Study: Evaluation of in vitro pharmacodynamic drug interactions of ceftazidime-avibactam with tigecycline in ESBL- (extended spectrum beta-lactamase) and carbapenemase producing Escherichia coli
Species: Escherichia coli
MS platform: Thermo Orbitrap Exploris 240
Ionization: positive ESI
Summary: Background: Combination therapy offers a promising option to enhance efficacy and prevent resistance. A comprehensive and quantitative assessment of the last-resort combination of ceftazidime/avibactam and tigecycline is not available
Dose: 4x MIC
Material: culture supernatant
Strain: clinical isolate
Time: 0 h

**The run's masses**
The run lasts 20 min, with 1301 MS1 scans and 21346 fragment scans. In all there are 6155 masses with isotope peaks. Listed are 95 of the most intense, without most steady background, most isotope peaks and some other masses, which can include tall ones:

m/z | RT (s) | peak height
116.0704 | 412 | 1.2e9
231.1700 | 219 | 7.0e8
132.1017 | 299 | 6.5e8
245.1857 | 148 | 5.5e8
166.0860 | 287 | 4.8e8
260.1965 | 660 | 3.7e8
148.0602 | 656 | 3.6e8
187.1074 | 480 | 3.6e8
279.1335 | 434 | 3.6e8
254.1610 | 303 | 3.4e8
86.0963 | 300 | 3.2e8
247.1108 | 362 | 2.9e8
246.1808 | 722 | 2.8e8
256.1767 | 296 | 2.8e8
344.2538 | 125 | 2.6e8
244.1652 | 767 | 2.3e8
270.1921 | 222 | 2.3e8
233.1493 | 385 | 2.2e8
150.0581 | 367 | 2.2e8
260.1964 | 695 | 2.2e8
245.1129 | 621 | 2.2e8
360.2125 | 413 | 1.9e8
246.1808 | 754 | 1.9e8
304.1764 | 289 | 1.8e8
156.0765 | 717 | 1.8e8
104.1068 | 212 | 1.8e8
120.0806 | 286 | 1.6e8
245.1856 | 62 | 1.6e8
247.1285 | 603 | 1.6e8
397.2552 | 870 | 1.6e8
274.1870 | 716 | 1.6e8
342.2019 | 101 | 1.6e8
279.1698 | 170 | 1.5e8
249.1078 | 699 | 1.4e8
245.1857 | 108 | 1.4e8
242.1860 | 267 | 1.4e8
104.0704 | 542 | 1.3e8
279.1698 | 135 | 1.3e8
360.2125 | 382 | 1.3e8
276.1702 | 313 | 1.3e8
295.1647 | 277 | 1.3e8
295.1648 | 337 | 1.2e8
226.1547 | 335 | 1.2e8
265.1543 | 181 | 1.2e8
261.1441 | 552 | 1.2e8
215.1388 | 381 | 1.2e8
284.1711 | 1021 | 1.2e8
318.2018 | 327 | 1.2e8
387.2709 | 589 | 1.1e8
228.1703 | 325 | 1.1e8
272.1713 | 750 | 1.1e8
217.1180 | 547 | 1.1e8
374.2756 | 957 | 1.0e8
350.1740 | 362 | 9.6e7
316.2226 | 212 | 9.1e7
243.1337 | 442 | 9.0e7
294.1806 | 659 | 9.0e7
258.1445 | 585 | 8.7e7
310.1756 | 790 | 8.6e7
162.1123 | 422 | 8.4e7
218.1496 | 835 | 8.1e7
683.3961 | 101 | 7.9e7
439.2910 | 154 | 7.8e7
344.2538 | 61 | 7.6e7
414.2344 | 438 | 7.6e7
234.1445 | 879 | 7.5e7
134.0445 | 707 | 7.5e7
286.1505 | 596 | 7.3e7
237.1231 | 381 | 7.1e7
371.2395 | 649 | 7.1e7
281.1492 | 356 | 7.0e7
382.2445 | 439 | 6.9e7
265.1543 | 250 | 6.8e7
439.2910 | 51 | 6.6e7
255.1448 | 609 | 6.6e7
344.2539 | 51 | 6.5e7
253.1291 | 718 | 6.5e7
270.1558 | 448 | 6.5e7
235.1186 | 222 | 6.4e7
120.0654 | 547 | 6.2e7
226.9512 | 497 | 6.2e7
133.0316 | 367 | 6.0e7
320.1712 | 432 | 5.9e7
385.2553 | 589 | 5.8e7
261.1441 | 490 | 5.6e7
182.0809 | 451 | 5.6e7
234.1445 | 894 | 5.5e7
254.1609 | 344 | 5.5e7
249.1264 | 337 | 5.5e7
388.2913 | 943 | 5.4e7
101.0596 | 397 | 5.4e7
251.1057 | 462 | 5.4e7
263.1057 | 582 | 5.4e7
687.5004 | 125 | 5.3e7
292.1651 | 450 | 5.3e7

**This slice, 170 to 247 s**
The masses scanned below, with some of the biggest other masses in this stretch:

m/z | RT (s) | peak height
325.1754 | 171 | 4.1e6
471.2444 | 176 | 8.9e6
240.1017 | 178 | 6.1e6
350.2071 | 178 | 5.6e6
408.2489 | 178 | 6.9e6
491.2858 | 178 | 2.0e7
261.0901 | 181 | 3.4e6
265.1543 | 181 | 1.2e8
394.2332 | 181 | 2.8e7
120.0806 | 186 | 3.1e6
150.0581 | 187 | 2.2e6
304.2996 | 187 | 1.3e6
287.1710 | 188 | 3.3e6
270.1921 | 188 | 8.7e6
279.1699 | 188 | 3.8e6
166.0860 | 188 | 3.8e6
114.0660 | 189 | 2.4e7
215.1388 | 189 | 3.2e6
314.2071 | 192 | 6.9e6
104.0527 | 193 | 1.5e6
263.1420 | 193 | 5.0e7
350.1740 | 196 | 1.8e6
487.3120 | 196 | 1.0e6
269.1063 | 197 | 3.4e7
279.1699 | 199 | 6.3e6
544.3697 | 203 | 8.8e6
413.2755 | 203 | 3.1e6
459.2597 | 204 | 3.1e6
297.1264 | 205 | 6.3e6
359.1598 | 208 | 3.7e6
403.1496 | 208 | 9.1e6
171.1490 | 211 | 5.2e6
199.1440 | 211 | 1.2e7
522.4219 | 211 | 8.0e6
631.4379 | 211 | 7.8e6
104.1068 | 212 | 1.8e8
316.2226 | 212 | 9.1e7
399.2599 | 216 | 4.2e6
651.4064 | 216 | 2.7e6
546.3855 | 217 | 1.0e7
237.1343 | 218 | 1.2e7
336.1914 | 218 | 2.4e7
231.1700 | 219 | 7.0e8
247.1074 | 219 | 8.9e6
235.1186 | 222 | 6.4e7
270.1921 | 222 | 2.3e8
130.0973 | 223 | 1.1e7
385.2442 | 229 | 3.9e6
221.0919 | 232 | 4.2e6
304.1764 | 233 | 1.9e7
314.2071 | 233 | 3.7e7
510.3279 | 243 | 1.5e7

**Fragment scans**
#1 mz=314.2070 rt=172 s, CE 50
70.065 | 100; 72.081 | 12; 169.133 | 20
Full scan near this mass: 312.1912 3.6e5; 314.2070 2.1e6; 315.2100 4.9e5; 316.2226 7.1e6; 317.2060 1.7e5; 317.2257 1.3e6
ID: Tentatively Pro-Val-Val, CC(C)C(NC(=O)C(NC(=O)C1CCCN1)C(C)C)C(=O)O or a related isomer (C15H27N3O4, [M+H]+). Confidence 0.67.
Annotated peaks:
70.065 C4H8N+
72.081 C4H10N+
169.133 C9H17N2O+

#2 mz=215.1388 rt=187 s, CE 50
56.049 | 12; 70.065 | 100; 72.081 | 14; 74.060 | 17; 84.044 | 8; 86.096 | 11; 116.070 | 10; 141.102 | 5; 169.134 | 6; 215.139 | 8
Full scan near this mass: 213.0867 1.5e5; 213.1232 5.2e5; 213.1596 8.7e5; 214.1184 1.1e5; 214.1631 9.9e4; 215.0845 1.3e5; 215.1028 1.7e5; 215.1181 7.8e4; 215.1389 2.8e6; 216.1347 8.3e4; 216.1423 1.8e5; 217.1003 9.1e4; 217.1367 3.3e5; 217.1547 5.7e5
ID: Formula C10H18N2O3, ion [M+H]+. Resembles H-Pro-Val-OH (CC(C)C(NC(=O)C1CCCN1)C(=O)O) but not peak for peak; possibly an isomer.
Annotated peaks:
70.065 C4H8N+
72.081 C4H10N+
74.060 C3H8NO+
84.044 C4H6NO+
86.096 C5H12N+
116.070 C5H10NO2+
169.134 C9H17N2O+
215.139 precursor

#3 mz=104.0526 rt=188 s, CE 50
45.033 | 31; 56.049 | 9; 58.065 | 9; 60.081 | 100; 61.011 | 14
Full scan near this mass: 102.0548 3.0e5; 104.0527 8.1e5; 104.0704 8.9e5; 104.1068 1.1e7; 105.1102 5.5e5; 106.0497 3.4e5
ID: The ion is C4H10NS+. May be an in-source fragment. Confidence 1.00.
Annotated peaks:
56.049 C3H6N+
58.065 C3H8N+
60.081 C3H10N+
61.011 C2H5S+

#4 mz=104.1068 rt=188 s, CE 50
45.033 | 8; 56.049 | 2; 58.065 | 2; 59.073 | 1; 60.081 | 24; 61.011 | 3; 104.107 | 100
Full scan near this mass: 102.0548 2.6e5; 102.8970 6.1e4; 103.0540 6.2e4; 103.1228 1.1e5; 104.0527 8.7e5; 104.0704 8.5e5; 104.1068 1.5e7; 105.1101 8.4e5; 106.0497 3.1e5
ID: [M]+ of Choline (C5H14NO); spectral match. C[N+](C)(C)CCO Isomers are not excluded.
Annotated peaks:
45.033 C2H5O+
58.065 C3H8N+ dimethyliminium
60.081 C3H10N+ protonated trimethylamine
104.107 precursor

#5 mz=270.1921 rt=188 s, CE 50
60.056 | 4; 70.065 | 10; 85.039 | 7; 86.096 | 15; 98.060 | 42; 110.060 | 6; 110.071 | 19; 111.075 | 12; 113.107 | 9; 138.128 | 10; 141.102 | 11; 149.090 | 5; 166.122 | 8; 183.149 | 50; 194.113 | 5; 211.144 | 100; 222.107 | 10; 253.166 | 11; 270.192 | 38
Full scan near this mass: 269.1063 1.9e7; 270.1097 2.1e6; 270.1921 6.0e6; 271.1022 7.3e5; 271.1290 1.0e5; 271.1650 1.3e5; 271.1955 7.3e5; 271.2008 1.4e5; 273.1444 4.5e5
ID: C12H24N5O2+; most likely C12H23N5O2 as [M+H]+. No structure assigned. Confidence 0.97.
Candidates for C12H23N5O2 [M+H]+, with the chance of each:
cyclo(L-Leu-Arg), CC(C)CC1NC(=O)C(CCCNC(=N)N)NC1=O: 44%
CCC(C)C1NC(=O)C(CCCNC(=N)N)NC1=O (in silico): 7%
not listed: 49%
Annotated peaks:
70.065 C4H8N+
85.039 C3H5N2O+
86.096 C5H12N+
98.060 C5H8NO+
110.060 C6H8NO+
110.071 C5H8N3+
113.107 C6H13N2+
138.128 C9H16N+
141.102 C7H13N2O+
166.122 C10H16NO+
183.149 C10H19N2O+
211.144 C11H19N2O2+
253.166 C12H21N4O2+
270.192 precursor

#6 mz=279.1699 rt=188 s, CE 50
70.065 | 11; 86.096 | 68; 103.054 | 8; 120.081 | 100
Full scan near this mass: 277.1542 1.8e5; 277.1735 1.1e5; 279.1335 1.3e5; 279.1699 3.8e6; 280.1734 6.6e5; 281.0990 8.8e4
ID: Putatively H-Leu-Phe-OH (C15H22N2O3, [M+H]+): CC(C)CC(N)C(=O)NC(Cc1ccccc1)C(=O)O Regioisomers cannot be ruled out by MS2.
Annotated peaks:
86.096 C5H12N+
103.054 C8H7+
120.081 C8H10N+

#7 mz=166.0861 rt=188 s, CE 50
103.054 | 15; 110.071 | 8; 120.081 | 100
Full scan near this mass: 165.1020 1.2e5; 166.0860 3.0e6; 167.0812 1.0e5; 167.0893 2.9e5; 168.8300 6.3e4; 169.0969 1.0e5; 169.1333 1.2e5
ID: The ion is C9H12NO2+. May be an in-source fragment. Confidence 1.00.
Annotated peaks:
103.054 C8H7+
120.081 C8H10N+

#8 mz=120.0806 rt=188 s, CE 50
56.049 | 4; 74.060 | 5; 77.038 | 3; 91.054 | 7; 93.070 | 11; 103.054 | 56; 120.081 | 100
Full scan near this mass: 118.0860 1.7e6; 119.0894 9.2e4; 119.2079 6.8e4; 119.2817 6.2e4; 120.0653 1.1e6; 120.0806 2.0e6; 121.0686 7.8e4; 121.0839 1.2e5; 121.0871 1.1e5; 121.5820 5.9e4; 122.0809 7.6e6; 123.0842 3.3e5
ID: The ion is C8H10N+. Confidence 1.00.
Annotated peaks:
56.049 C3H6N+
77.038 C6H5+
91.054 C7H7+
93.070 C7H9+
103.054 C8H7+
120.081 precursor

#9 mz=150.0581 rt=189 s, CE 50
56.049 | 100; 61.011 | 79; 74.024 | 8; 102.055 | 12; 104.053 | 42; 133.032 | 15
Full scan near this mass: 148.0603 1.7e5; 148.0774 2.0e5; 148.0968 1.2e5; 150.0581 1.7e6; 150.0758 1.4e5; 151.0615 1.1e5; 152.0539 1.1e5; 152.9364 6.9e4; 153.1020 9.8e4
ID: Level 2: Methionine | C5H11NO2S | [M+H]+ | CSCCC(N)C(=O)O.
Annotated peaks:
56.049 C3H6N+
61.011 C2H5S+
102.055 C4H8NO2+
104.053 C4H10NS+
133.032 C5H9O2S+

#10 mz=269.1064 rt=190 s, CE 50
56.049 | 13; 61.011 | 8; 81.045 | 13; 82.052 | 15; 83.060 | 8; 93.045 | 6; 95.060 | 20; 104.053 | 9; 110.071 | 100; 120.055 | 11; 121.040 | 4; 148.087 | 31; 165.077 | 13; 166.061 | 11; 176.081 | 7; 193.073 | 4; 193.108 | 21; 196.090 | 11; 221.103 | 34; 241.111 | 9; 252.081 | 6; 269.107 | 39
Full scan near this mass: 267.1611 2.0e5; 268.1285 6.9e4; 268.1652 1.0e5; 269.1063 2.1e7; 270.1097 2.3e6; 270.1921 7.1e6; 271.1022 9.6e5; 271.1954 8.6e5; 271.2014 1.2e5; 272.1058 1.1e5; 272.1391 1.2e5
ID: C11H17N4O2S+; most likely C11H16N4O2S as [M+H]+. No structure assigned. Confidence 0.97. Likely class: Carboxylic acids and derivatives.
Candidates for C11H16N4O2S [M+H]+, with the chance of each:
CSCCC1NC(=O)C(Cc2cnc[nH]2)NC1=O (in silico): 17%
not listed: 83%
Annotated peaks:
56.049 C3H6N+
61.011 C2H5S+
81.045 C4H5N2+
83.060 C4H7N2+
93.045 C5H5N2+
95.060 C5H7N2+
104.053 C4H10NS+
110.071 C5H8N3+
120.055 C6H6N3+
121.040 C6H5N2O+
148.087 C8H10N3+
165.077 C7H9N4O+
166.061 C7H8N3O2+
176.081 C9H10N3O+
193.108 C9H13N4O+
196.090 C9H14N3S+
221.103 C10H13N4O2+
241.111 C10H17N4OS+
269.107 precursor

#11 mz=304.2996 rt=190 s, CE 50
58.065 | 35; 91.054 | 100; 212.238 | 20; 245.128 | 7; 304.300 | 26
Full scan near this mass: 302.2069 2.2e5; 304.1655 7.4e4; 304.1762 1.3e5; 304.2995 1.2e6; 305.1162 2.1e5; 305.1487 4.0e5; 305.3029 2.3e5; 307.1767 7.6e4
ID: The ion is C21H38N+. Confidence 1.00.
Annotated peaks:
58.065 C3H8N+
91.054 C7H7+
212.238 C14H30N+
304.300 precursor

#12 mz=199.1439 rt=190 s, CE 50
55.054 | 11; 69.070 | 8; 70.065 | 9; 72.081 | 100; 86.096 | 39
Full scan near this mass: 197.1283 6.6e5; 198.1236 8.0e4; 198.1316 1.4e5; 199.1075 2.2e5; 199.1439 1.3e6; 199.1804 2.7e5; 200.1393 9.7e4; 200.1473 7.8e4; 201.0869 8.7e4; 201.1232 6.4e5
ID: The ion is C10H19N2O2+. Confidence 1.00.
Annotated peaks:
55.054 C4H7+
69.070 C5H9+
70.065 C4H8N+
72.081 C4H10N+
86.096 C5H12N+

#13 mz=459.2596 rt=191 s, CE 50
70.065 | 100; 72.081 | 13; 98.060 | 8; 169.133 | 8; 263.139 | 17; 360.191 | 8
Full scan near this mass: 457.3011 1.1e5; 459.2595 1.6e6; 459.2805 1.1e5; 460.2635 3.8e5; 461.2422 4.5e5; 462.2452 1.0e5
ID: C24H35N4O5+; most likely C24H34N4O5 as [M+H]+. No structure assigned. Confidence 1.00.
Candidates for C24H34N4O5 [M+H]+, with the chance of each:
CC(C)C(N)C(=O)N1CCCC1C(=O)N1CCCC1C(=O)NC(Cc1ccccc1)C(=O)O (in silico): 22%
not listed: 78%
Annotated peaks:
70.065 C4H8N+
72.081 C4H10N+
98.060 C5H8NO+
169.133 C9H17N2O+
263.139 C14H19N2O3+
360.191 C19H26N3O4+

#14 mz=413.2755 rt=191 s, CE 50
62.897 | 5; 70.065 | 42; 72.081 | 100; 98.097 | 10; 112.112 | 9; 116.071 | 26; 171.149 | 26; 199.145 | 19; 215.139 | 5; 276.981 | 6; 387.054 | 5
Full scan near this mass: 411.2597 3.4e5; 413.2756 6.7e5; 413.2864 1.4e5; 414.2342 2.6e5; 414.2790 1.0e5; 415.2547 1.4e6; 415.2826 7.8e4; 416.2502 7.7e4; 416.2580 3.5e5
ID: C20H37N4O5+; most likely C20H36N4O5 as [M+H]+. No structure assigned. Confidence 0.98.
Candidates for C20H36N4O5 [M+H]+, with the chance of each:
CC(C)C(N)C(=O)NC(C(=O)NC(C(=O)N1CCCC1C(=O)O)C(C)C)C(C)C (in silico): 21%
not listed: 79%
Annotated peaks:
70.065 C4H8N+
72.081 C4H10N+
98.097 C6H12N+
112.112 C7H14N+
116.071 C5H10NO2+
171.149 C9H19N2O+
199.145 C10H19N2O2+
215.139 C10H19N2O3+

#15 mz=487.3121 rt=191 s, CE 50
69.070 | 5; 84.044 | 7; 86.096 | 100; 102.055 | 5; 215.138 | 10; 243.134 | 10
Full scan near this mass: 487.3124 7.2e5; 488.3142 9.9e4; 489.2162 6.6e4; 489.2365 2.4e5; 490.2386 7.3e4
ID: C23H43N4O7+; most likely C23H42N4O7 as [M+H]+. No structure assigned. Confidence 0.98.
Candidates for C23H42N4O7 [M+H]+, with the chance of each:
CCC(C)C(N)C(=O)NC(CCC(=O)O)C(=O)NC(C(=O)NC(CC(C)C)C(=O)O)C(C)CC (in silico): 6%
CCC(C)C(N)C(=O)NC(CCC(=O)O)C(=O)NC(C(=O)NC(C(=O)O)C(C)CC)C(C)CC (in silico): 5%
not listed: 89%
Annotated peaks:
69.070 C5H9+
84.044 C4H6NO+
86.096 C5H12N+
102.055 C4H8NO2+
215.138 C10H19N2O3+
243.134 C11H19N2O4+

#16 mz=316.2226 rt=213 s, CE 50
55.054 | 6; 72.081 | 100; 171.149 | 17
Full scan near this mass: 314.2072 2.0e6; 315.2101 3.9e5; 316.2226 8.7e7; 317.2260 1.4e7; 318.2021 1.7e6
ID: Likely CC(C)C(N)C(=O)NC(C(=O)NC(C(=O)O)C(C)C)C(C)C or a close isomer (C15H29N3O4, [M+H]+). Confidence 0.77.
Annotated peaks:
55.054 C4H7+
72.081 C4H10N+
171.149 C9H19N2O+

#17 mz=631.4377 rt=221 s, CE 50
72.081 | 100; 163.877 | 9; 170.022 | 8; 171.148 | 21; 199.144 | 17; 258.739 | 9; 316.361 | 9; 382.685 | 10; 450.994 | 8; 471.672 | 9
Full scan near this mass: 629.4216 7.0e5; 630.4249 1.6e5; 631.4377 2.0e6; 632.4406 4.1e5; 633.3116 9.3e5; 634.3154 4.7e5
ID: Elutes with scan 16, and the two masses fit one molecule, C15H29N3O4, as [M+H]+ there and [2M+H]+ here. That would make the ion C30H59N6O8+.
Annotated peaks:
72.081 C4H10N+
199.144 C10H19N2O2+

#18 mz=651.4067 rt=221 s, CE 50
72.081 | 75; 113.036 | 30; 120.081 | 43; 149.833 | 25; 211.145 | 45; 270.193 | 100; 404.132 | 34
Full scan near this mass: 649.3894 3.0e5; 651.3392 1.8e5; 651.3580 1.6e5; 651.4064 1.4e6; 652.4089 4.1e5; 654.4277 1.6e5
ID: C32H55N6O8+; most likely C16H27N3O4 as [2M+H]+. No structure assigned. Another ion of the same compound would help confirm this. Confidence 0.83.
Annotated peaks:
72.081 C4H10N+
120.081 C8H10N+

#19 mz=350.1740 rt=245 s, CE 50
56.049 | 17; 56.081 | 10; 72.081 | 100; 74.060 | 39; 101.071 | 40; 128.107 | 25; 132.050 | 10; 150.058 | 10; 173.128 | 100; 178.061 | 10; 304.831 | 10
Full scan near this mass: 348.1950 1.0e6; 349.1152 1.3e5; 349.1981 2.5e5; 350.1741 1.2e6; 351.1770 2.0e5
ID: Tentatively Thr-Val-Met, CSCCC(NC(=O)C(NC(=O)C(N)C(C)O)C(C)C)C(=O)O or a related isomer (C14H27N3O5S, [M+H]+). Confidence 0.66.
Annotated peaks:
56.049 C3H6N+
72.081 C4H10N+
74.060 C3H8NO+
101.071 C4H9N2O+
128.107 C7H14NO+
150.058 C5H12NO2S+
173.128 C8H17N2O2+
178.061 C8H8N3O2+

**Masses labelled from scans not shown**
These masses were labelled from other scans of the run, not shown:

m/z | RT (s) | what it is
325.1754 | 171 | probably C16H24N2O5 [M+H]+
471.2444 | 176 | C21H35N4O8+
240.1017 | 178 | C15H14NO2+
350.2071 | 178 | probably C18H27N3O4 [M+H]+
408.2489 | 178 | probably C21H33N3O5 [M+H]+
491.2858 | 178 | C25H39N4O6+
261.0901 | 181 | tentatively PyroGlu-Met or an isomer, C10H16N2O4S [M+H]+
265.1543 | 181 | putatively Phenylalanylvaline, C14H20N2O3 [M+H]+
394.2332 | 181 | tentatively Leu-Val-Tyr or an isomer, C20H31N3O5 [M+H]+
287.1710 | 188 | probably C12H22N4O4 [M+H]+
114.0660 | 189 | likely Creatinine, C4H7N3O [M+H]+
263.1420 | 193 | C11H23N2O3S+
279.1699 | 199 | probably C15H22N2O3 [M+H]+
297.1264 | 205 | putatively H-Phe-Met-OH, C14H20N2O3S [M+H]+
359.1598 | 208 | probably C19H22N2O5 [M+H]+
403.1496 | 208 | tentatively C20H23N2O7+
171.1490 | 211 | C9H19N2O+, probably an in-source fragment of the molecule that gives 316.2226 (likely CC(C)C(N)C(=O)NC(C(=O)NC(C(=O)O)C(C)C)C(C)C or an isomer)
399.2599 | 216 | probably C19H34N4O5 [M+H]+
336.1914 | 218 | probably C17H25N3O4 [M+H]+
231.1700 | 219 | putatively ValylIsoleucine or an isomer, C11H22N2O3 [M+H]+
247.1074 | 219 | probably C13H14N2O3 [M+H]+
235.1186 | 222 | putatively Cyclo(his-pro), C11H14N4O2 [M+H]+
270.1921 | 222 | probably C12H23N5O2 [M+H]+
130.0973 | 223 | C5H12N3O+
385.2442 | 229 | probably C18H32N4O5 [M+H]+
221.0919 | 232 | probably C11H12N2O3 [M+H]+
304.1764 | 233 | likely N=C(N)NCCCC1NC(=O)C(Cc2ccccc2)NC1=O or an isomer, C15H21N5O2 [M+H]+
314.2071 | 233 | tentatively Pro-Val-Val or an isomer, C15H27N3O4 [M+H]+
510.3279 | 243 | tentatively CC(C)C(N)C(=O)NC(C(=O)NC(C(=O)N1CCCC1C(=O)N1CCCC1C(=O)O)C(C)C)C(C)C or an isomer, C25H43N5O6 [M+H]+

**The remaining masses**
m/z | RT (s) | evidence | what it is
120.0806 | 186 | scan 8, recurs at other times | C8H10N+ (perhaps background, or a peak's tail)
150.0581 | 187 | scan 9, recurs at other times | putatively Methionine, C5H11NO2S [M+H]+ (perhaps background, or a peak's tail)
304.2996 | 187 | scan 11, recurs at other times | C21H38N+ (perhaps background, or a peak's tail)
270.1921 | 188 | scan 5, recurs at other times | probably C12H23N5O2 [M+H]+ (perhaps background, or a peak's tail)
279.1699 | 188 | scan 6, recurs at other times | putatively H-Leu-Phe-OH or an isomer, C15H22N2O3 [M+H]+ (perhaps background, or a peak's tail)
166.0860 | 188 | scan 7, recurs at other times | C9H12NO2+ (perhaps background, or a peak's tail)
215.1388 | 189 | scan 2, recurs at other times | tentatively H-Pro-Val-OH or an isomer, C10H18N2O3 [M+H]+ (perhaps background, or a peak's tail)
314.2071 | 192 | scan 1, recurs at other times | tentatively Pro-Val-Val or an isomer, C15H27N3O4 [M+H]+ (perhaps background, or a peak's tail)
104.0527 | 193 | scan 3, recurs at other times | C4H10NS+ (perhaps background, or a peak's tail)
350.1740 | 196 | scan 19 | tentatively Thr-Val-Met or an isomer, C14H27N3O5S [M+H]+
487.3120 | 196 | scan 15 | probably C23H42N4O7 [M+H]+
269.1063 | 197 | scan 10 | probably C11H16N4O2S [M+H]+
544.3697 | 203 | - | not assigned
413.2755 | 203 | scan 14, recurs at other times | probably C20H36N4O5 [M+H]+ (perhaps background, or a peak's tail)
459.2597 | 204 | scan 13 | probably C24H34N4O5 [M+H]+
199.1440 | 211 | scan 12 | C10H19N2O2+
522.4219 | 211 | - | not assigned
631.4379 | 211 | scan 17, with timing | probably [2M+H]+ of the molecule that gives 316.2226 (likely CC(C)C(N)C(=O)NC(C(=O)NC(C(=O)O)C(C)C)C(C)C or an isomer)
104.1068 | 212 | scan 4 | putatively Choline, C5H14NO [M]+
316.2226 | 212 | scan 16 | likely CC(C)C(N)C(=O)NC(C(=O)NC(C(=O)O)C(C)C)C(C)C or an isomer, C15H29N3O4 [M+H]+
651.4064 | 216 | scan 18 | probably C16H27N3O4 [2M+H]+
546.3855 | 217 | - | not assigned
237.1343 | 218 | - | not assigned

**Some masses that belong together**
- At 212 s, 3 masses probably come from one molecule, likely CC(C)C(N)C(=O)NC(C(=O)NC(C(=O)O)C(C)C)C(C)C or an isomer (C15H29N3O4): 316.2226 [M+H]+, 631.4379 [2M+H]+ and 171.1490 fragment.